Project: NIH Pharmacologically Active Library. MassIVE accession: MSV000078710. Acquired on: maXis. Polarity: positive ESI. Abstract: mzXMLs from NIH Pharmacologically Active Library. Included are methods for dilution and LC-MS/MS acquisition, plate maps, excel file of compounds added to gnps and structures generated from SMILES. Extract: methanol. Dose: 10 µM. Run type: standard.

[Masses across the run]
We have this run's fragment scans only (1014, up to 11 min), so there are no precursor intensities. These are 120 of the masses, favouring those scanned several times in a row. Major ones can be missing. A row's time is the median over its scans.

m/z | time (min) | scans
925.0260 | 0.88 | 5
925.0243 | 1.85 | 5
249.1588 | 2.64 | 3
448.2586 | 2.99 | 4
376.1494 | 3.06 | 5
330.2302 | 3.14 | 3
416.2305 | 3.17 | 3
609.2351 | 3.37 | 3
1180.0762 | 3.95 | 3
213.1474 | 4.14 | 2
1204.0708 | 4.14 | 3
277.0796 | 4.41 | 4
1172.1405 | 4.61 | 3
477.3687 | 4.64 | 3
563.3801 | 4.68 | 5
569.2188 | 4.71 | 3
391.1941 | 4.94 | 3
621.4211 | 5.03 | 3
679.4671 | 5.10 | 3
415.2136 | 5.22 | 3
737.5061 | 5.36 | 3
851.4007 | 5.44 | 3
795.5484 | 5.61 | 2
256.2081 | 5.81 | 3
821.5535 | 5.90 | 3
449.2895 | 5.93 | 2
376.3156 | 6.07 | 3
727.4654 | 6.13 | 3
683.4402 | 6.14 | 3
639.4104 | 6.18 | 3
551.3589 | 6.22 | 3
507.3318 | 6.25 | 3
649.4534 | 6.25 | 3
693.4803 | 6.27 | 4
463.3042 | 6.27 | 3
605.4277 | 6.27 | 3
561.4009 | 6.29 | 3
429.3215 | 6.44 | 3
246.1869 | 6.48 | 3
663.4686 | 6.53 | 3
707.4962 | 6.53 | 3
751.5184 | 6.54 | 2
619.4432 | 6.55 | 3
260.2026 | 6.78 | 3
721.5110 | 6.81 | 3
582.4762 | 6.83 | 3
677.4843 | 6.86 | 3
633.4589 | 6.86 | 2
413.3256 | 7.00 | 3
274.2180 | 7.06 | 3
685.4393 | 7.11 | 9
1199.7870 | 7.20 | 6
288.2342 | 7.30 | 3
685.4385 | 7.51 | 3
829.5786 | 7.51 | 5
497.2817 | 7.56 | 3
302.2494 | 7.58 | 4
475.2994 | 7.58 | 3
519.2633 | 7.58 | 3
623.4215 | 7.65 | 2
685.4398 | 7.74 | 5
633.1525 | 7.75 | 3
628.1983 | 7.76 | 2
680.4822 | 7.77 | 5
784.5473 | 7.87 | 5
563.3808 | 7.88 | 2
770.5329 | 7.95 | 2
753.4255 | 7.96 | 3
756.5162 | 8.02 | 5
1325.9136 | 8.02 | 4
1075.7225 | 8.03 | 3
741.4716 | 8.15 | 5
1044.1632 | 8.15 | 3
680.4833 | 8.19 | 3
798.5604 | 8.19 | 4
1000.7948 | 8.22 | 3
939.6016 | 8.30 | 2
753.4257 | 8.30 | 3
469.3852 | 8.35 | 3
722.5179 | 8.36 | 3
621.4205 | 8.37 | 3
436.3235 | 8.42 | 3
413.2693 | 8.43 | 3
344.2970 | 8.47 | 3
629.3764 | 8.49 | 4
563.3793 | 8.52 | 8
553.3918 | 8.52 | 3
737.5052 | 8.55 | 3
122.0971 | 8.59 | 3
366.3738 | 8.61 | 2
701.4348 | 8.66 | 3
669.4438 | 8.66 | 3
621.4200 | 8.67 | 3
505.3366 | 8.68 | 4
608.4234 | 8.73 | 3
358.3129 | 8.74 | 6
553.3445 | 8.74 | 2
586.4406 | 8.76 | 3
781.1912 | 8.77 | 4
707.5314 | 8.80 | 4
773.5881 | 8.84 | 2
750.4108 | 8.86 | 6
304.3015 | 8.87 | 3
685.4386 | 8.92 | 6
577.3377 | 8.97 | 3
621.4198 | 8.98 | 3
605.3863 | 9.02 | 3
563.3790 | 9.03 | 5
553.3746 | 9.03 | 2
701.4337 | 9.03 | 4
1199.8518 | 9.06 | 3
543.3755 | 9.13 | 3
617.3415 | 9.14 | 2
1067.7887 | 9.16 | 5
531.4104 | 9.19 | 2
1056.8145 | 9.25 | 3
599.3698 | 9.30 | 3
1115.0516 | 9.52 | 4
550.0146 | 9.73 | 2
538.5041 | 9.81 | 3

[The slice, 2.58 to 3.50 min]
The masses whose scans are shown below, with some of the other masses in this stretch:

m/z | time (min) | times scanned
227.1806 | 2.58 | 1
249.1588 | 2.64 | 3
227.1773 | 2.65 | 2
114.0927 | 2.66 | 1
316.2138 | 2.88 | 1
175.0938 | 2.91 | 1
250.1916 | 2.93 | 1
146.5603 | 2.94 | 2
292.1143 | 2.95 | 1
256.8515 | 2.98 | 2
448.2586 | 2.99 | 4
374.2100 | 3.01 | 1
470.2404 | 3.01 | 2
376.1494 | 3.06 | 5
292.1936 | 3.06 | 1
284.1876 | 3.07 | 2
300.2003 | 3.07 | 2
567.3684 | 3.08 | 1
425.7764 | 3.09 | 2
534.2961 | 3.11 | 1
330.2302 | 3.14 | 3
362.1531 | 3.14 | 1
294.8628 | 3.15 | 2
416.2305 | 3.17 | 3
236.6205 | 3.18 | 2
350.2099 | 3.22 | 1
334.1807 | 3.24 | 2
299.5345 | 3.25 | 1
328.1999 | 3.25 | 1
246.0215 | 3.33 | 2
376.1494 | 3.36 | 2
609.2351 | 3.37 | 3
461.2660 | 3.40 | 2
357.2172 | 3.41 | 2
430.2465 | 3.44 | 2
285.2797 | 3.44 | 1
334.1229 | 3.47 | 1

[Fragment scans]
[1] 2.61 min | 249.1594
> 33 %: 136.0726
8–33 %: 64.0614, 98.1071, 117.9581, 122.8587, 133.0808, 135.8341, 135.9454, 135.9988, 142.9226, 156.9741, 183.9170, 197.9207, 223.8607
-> Composition C12H22N2NaO2+; not identified further. This scan alone may not settle the call. Some main peaks are unassigned, so the spectrum may be mixed.

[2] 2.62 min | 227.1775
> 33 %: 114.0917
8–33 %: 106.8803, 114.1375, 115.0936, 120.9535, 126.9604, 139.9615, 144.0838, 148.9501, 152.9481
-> Composition C12H23N2O2+; not identified further. This scan alone may not settle the call. Some main peaks are unassigned, so the spectrum may be mixed.

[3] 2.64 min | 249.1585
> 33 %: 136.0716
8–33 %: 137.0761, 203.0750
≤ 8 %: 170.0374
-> Composition C12H22N2NaO2+; not identified further. This scan alone may not settle the call.
Peaks:
  136.0716: C6H11NNaO+

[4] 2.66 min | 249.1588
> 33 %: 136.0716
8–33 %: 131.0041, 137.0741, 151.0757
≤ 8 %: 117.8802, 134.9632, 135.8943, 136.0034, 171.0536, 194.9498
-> Tentative composition C12H22N2NaO2+. This scan alone may not settle the call.
Peaks:
  136.0716: C6H11NNaO+
  151.0757: C9H11O2+

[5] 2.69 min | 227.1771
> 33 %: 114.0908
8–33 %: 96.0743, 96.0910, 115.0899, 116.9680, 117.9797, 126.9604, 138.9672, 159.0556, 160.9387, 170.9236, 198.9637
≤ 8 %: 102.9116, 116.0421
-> Composition C12H23N2O2+; not identified further. This scan alone may not settle the call. Some main peaks are unassigned, so the spectrum may be mixed.

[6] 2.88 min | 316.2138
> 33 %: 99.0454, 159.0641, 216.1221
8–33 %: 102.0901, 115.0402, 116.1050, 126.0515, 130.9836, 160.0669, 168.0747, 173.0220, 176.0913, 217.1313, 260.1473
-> Tentative composition C16H30NO5+.
Structure candidates for C16H29NO5 [M+H]+, most likely first:
  COC(=O)CCC(=O)OCCN1C(C)(C)CC(O)CC1(C)C, p=14%
  something else, p=86%
Peaks:
  99.0454: C5H7O2+
  102.0901: C5H12NO+
  115.0402: C5H7O3+
  116.1050: C6H14NO+
  159.0641: C7H11O4+
  176.0913: C7H14NO4+
  216.1221: C10H18NO4+
  260.1473: C12H22NO5+ (C4H8 lost)

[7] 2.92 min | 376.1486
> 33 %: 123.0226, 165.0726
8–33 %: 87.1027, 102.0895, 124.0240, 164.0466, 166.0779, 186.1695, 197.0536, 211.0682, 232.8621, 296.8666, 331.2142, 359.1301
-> Tentatively Haloperidol, O=C(CCCN1CCC(O)(c2ccc(Cl)cc2)CC1)c1ccc(F)cc1 (C21H23ClFNO2, [M+H]+). Class: Organooxygen compounds.
Structure candidates for C21H23ClFNO2 [M+H]+, most likely first:
  Haloperidol, O=C(CCCN1CCC(O)(c2ccc(Cl)cc2)CC1)c1ccc(F)cc1, p=56%
  O=C(CCCN1CCC(O)(c2ccc(Cl)cc2)CC1)c1ccccc1F, p=17%
  something else, p=27%
Peaks:
  102.0895: C5H12NO+
  164.0466: C6H11ClNO2+
  197.0536: C11H11ClF+
  211.0682: C12H13ClF+

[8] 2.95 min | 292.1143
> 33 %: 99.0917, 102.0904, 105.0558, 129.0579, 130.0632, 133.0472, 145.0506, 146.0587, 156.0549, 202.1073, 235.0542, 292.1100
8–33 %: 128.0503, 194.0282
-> [M+H]+ of C14H17N3O2S: 5-[(2-methylpiperazin-1-yl)sulfonyl]isoquinoline, CC1CNCCN1S(=O)(=O)c1cccc2cnccc12, or an isomer much like it. Class: Isoquinolines and derivatives.
Structure candidates for C14H17N3O2S [M+H]+, most likely first:
  5-[(2-methylpiperazin-1-yl)sulfonyl]isoquinoline, CC1CNCCN1S(=O)(=O)c1cccc2cnccc12, p=32%
  Fasudil, O=S(=O)(c1cccc2cnccc12)N1CCCNCC1, p=12%
  something else, p=56%
Peaks:
  99.0917: C5H11N2+
  102.0904: C5H12NO+
  128.0503: C9H6N+
  130.0632: C9H8N+
  146.0587: C9H8NO+
  156.0549: C9H6N3+
  194.0282: C9H8NO2S+ (C5H10N2 lost)
  235.0542: C11H11N2O2S+ (C3H7N lost)
  292.1100: C14H18N3O2S+ precursor

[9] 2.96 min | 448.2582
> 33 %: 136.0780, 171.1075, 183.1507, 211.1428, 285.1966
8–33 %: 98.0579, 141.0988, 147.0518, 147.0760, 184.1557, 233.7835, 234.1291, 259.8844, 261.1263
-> Tentative composition C22H34N5O5+.
Peaks:
  147.0760: C5H11N2O3+
  183.1507: C10H19N2O+
  211.1428: C11H19N2O2+
  234.1291: C17H16N+
  261.1263: C19H17O+
  285.1966: C18H25N2O+

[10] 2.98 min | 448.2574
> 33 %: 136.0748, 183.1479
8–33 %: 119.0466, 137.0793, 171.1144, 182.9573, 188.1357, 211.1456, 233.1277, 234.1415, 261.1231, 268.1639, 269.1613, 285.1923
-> Likely formula C22H33N5O5 ([M+H]+, ion C22H34N5O5+). Class: Polypeptides.
Structure candidates for C22H33N5O5 [M+H]+, most likely first:
  CC(C)CC(NC(=O)C1CCCN1C(=O)C(N)Cc1ccc(O)cc1)C(=O)NCC(N)=O, p=17%
  Tyrosyl-prolyl-leucyl-glycinamide, CCCCC(NC(=O)C1CCCN1C(=O)C(N)Cc1ccc(O)cc1)C(=O)NCC(N)=O, p=9%
  something else, p=74%
Peaks:
  119.0466: C3H7N2O3+
  136.0748: C8H10NO+
  171.1144: C13H15+
  183.1479: C10H19N2O+
  233.1277: C13H17N2O2+
  234.1415: C9H20N3O4+
  261.1231: C14H17N2O3+

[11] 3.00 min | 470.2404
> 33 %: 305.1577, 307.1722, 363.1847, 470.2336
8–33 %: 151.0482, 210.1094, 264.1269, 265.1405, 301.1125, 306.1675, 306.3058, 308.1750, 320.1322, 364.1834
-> Appears at about the same time as scan 10, and together they fit one molecule, C22H33N5O5, as [M+H]+ there and [M+Na]+ here. That would make the ion C22H33N5NaO5+.
Peaks:
  301.1125: C14H18N2NaO4+
  470.2336: C22H33N5NaO5+ precursor

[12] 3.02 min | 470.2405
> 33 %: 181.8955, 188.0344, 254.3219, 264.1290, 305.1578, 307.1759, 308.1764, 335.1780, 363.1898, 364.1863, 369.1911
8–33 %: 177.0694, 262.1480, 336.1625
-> Comes out with scan 10, and the two masses fit one molecule, C22H33N5O5, as [M+H]+ there and [M+Na]+ here. The ion is then C22H33N5NaO5+.
Peaks:
  177.0694: C14H9+
  188.0344: C10H6NO3+
  308.1764: C19H22N3O+

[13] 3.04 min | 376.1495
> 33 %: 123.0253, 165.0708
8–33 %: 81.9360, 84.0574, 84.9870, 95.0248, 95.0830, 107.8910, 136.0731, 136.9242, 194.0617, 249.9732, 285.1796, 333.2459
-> Tentatively Haloperidol, O=C(CCCN1CCC(O)(c2ccc(Cl)cc2)CC1)c1ccc(F)cc1 (C21H23ClFNO2, [M+H]+).
Structure candidates for C21H23ClFNO2 [M+H]+, most likely first:
  Haloperidol, O=C(CCCN1CCC(O)(c2ccc(Cl)cc2)CC1)c1ccc(F)cc1, p=61%
  O=C(CCCN1CCC(O)(c2ccc(Cl)cc2)CC1)c1ccccc1F, p=4%
  something else, p=35%
Peaks:
  95.0248: C3H8ClO+
  123.0253: C7H4FO+

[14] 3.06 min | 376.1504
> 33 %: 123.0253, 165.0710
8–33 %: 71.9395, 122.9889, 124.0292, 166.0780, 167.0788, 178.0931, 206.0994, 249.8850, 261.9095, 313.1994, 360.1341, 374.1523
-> Likely Haloperidol, O=C(CCCN1CCC(O)(c2ccc(Cl)cc2)CC1)c1ccc(F)cc1 (C21H23ClFNO2, [M+H]+). Class: Organooxygen compounds.
Structure candidates for C21H23ClFNO2 [M+H]+, most likely first:
  Haloperidol, O=C(CCCN1CCC(O)(c2ccc(Cl)cc2)CC1)c1ccc(F)cc1, p=84%
  O=C(CCCN1CCC(O)(c2ccc(Cl)cc2)CC1)c1ccccc1F, p=9%
  something else, p=7%
Peaks:
  123.0253: C7H4FO+ from *C(=O)c1ccc(F)cc1
  166.0780: C7H14ClFN+

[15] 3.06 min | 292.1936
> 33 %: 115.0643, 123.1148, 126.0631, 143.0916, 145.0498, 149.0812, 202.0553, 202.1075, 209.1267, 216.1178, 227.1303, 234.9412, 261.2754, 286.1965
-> Tentative composition C17H26NO3+. This scan alone may not settle the call. Some main peaks are unassigned, so the spectrum may be mixed.

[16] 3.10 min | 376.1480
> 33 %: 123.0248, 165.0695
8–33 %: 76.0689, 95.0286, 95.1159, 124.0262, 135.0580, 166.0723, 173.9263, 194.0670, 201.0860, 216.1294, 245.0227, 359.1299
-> Tentatively Haloperidol, O=C(CCCN1CCC(O)(c2ccc(Cl)cc2)CC1)c1ccc(F)cc1 (C21H23ClFNO2, [M+H]+). Class: Organooxygen compounds.
Structure candidates for C21H23ClFNO2 [M+H]+, most likely first:
  Haloperidol, O=C(CCCN1CCC(O)(c2ccc(Cl)cc2)CC1)c1ccc(F)cc1, p=61%
  O=C(CCCN1CCC(O)(c2ccc(Cl)cc2)CC1)c1ccccc1F, p=7%
  something else, p=32%
Peaks:
  95.0286: C6H4F+
  123.0248: C7H4FO+
  135.0580: C6H12ClO+

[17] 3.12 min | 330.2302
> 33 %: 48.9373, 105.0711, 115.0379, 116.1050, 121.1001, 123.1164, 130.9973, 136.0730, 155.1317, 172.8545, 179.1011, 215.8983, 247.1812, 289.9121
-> Composition C17H32NO5+; not identified further. This scan alone may not settle the call.

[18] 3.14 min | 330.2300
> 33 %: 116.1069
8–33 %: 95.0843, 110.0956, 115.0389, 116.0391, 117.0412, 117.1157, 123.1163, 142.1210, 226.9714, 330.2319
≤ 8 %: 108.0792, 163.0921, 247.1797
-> Likely formula C17H31NO5 ([M+H]+, ion C17H32NO5+). This scan alone may not settle the call.
Peaks:
  95.0843: C7H11+
  108.0792: C7H10N+
  110.0956: C7H12N+
  115.0389: C5H7O3+
  116.1069: C6H14NO+
  123.1163: C9H15+
  142.1210: C8H16NO+

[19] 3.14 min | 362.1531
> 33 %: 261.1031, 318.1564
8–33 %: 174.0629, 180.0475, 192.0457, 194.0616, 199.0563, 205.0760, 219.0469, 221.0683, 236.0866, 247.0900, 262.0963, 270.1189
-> Tentatively Levofloxacin, CC1COc2c(N3CCN(C)CC3)c(F)cc3c(=O)c(C(=O)O)cn1c23 (C18H20FN3O4, [M+H]+). Class: Quinolines and derivatives.
Structure candidates for C18H20FN3O4 [M+H]+, most likely first:
  Levofloxacin, CC1COc2c(N3CCN(C)CC3)c(F)cc3c(=O)c(C(=O)O)cn1c23, p=58%
  COc1c(N2CCNCC2)c(F)cc2c(=O)c(C(=O)O)cn(C3CC3)c12, p=10%
  CC1CNCCN1c1c(F)cc2c(=O)c(C(=O)O)cn(C3CC3)c2c1O (in silico), p=3%
  something else, p=29%
Peaks:
  199.0563: C13H8FO+
  205.0760: C11H10FN2O+
  236.0866: C16H11FN+

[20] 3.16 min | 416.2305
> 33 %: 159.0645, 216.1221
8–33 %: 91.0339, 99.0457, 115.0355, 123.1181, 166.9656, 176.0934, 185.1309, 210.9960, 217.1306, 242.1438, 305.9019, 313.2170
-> Likely formula C20H33NO8 ([M+H]+, ion C20H34NO8+). This scan alone may not settle the call.
Structure candidates for C20H33NO8 [M+H]+, most likely first:
  COC(=O)CCC(=O)OCCN1C(C)(C)CC(OC(=O)CCC(=O)O)CC1(C)C (in silico), p=14%
  something else, p=86%
Peaks:
  123.1181: C9H15+
  159.0645: C7H11O4+
  185.1309: C14H17+
  216.1221: C10H18NO4+

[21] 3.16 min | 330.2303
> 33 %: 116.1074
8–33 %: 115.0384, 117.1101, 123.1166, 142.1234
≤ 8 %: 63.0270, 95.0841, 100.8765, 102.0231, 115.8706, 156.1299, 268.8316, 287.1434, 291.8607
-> Likely formula C17H31NO5 ([M+H]+, ion C17H32NO5+). Class: Fatty Acyls. This scan alone may not settle the call.
Structure candidates for C17H31NO5 [M+H]+, most likely first:
  COCCN1C(C)(C)CC(OC(=O)CCCC(=O)O)CC1(C)C (in silico), p=7%
  COCCN1C(C)(C)CC(OC(=O)CCC(=O)OC)CC1(C)C (in silico), p=5%
  something else, p=88%
Peaks:
  95.0841: C7H11+
  115.0384: C5H7O3+
  116.1074: C6H14NO+
  123.1166: C9H15+
  142.1234: C8H16NO+

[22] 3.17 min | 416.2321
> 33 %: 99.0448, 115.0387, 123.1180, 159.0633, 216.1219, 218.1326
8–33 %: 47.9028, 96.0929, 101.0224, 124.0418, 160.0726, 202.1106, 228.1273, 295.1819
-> Likely formula C20H33NO8 ([M+H]+, ion C20H34NO8+). This scan alone may not settle the call.
Structure candidates for C20H33NO8 [M+H]+, most likely first:
  COC(=O)CCC(=O)OCCN1C(C)(C)CC(OC(=O)CCC(=O)O)CC1(C)C (in silico), p=14%
  something else, p=86%
Peaks:
  99.0448: C5H7O2+
  101.0224: C4H5O3+
  115.0387: C5H7O3+
  123.1180: C9H15+
  159.0633: C7H11O4+
  216.1219: C10H18NO4+

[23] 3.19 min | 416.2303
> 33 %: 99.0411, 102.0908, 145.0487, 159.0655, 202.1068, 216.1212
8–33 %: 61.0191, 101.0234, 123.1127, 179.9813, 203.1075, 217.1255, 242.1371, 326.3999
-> Likely formula C20H33NO8 ([M+H]+, ion C20H34NO8+). This scan alone may not settle the call.
Structure candidates for C20H33NO8 [M+H]+, most likely first:
  COC(=O)CCC(=O)OCCN1C(C)(C)CC(OC(=O)CCC(=O)O)CC1(C)C (in silico), p=14%
  something else, p=86%
Peaks:
  101.0234: C4H5O3+
  102.0908: C5H12NO+
  145.0487: C6H9O4+
  159.0655: C7H11O4+
  202.1068: C9H16NO4+
  216.1212: C10H18NO4+
  242.1371: C12H20NO4+

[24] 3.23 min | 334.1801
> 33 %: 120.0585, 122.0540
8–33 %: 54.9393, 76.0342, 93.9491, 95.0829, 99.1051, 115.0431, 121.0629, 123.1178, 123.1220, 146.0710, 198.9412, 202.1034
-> Tentatively Adiphenine, CCN(CC)CCOC(=O)C(c1ccccc1)c1ccccc1 (C20H25NO2, [M+Na]+). Another ion of the same compound would help confirm this.
Peaks:
  123.1178: C9H15+

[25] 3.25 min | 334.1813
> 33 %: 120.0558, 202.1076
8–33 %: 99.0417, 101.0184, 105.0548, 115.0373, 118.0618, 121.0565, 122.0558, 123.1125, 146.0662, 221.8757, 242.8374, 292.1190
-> Tentative composition C20H25NNaO2+. Another ion of the same compound would help confirm this. Some main peaks are unassigned, so the spectrum may be mixed.

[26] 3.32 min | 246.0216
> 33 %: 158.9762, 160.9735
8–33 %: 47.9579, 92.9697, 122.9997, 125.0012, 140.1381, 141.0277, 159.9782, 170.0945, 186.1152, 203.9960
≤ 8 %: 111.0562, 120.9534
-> Tentatively Guanfacine, NC(N)=NC(=O)Cc1c(Cl)cccc1Cl (C9H9Cl2N3O, [M+H]+).
Structure candidates for C9H9Cl2N3O [M+H]+, most likely first:
  Guanfacine, NC(N)=NC(=O)Cc1c(Cl)cccc1Cl, p=61%
  something else, p=39%
Peaks:
  111.0562: C5H7N2O+
  122.9997: C7H4Cl+
  158.9762: C7H5Cl2+ (C2H5N3O lost)
  203.9960: C8H8Cl2NO+ (CH2N2 lost)

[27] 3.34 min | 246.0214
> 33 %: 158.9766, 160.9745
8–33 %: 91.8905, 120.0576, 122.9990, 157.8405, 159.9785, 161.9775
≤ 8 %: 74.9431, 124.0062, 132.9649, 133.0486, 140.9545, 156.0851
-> Tentatively Guanfacine, NC(N)=NC(=O)Cc1c(Cl)cccc1Cl (C9H9Cl2N3O, [M+H]+). Some main peaks are unassigned, so the spectrum may be mixed.

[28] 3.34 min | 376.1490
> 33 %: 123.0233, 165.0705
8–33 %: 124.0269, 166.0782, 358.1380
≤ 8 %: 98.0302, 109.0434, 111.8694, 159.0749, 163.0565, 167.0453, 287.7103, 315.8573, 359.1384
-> Tentatively Haloperidol, O=C(CCCN1CCC(O)(c2ccc(Cl)cc2)CC1)c1ccc(F)cc1 (C21H23ClFNO2, [M+H]+). Class: Organooxygen compounds.
Structure candidates for C21H23ClFNO2 [M+H]+, most likely first:
  Haloperidol, O=C(CCCN1CCC(O)(c2ccc(Cl)cc2)CC1)c1ccc(F)cc1, p=58%
  something else, p=42%
Peaks:
  109.0434: C7H6F+
  163.0565: C10H8FO+
  166.0782: C7H14ClFN+
  358.1380: C21H22ClFNO+ (H2O lost)

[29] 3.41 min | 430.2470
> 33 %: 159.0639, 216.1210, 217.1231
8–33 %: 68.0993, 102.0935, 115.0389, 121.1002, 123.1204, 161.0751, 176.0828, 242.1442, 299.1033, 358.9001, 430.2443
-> Likely COC(=O)CCC(=O)OCCN1C(C)(C)CC(OC(=O)CCC(=O)OC)CC1(C)C (C21H35NO8, [M+H]+). This scan alone may not settle the call.
Structure candidates for C21H35NO8 [M+H]+, most likely first:
  COC(=O)CCC(=O)OCCN1C(C)(C)CC(OC(=O)CCC(=O)OC)CC1(C)C, p=73%
  something else, p=27%
Peaks:
  115.0389: C5H7O3+ from *C(=O)CCC(=O)OC
  121.1002: C9H13+
  159.0639: C7H11O4+ from *CCOC(=O)CCC(=O)OC
  216.1210: C10H18NO4+
  430.2443: C21H36NO8+ precursor

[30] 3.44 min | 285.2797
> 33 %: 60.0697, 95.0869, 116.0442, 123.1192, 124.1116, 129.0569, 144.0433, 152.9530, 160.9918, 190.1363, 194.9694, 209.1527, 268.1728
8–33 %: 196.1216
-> Tentative composition C18H37O2+. This scan alone may not settle the call. Some main peaks are unassigned, so the spectrum may be mixed.

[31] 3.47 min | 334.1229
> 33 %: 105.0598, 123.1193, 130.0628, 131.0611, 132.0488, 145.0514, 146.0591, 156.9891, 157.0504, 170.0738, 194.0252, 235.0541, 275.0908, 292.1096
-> Tentative composition C19H21NNaOS+. Another ion of the same compound would help confirm this.
Peaks:
  130.0628: C7H9NNa+
  132.0488: C5H10NOS+
  275.0908: C19H15S+
  292.1096: C17H19NNaS+ (C2H2O lost)

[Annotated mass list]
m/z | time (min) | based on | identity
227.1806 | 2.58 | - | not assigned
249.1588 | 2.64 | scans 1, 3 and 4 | probably C12H22N2NaO2+ (the spectrum may be mixed)
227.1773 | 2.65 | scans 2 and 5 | probably C12H23N2O2+ (the spectrum may be mixed)
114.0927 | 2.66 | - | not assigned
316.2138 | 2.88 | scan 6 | tentatively C16H30NO5+
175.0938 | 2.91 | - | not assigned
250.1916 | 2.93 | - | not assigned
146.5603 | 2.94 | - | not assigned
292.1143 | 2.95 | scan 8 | 5-[(2-methylpiperazin-1-yl)sulfonyl]isoquinoline or an isomer, C14H17N3O2S [M+H]+
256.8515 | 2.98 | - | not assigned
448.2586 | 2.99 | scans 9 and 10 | probably C22H33N5O5 [M+H]+
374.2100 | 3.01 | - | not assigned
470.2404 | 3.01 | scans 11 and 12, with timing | probably [M+Na]+ of the molecule that gives 448.2586 (C22H33N5O5)
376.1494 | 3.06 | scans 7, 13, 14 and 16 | likely Haloperidol, C21H23ClFNO2 [M+H]+
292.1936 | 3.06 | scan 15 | tentatively C17H26NO3+ (the spectrum may be mixed)
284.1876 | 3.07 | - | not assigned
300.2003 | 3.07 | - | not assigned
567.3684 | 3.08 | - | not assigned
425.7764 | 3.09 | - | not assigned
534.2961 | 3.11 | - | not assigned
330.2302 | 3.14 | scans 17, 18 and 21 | probably C17H31NO5 [M+H]+
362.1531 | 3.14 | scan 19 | tentatively Levofloxacin, C18H20FN3O4 [M+H]+
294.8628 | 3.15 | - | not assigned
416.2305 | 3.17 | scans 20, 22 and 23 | probably C20H33NO8 [M+H]+
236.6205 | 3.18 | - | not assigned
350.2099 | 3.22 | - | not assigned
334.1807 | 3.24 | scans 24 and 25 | tentatively Adiphenine, C20H25NO2 [M+Na]+
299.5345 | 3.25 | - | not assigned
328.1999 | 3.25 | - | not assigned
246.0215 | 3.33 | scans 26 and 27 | tentatively Guanfacine, C9H9Cl2N3O [M+H]+
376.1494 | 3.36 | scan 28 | tentatively Haloperidol, C21H23ClFNO2 [M+H]+
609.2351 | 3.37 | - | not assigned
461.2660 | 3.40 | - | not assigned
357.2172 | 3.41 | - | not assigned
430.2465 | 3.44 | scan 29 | likely COC(=O)CCC(=O)OCCN1C(C)(C)CC(OC(=O)CCC(=O)OC)CC1(C)C, C21H35NO8 [M+H]+, usually a lab contaminant
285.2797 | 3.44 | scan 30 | tentatively C18H37O2+ (the spectrum may be mixed)
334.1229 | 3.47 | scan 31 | tentatively C19H21NNaOS+

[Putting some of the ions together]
- At 2.99 min, 2 masses probably come from one molecule, C22H33N5O5: 448.2586 [M+H]+ and 470.2404 [M+Na]+.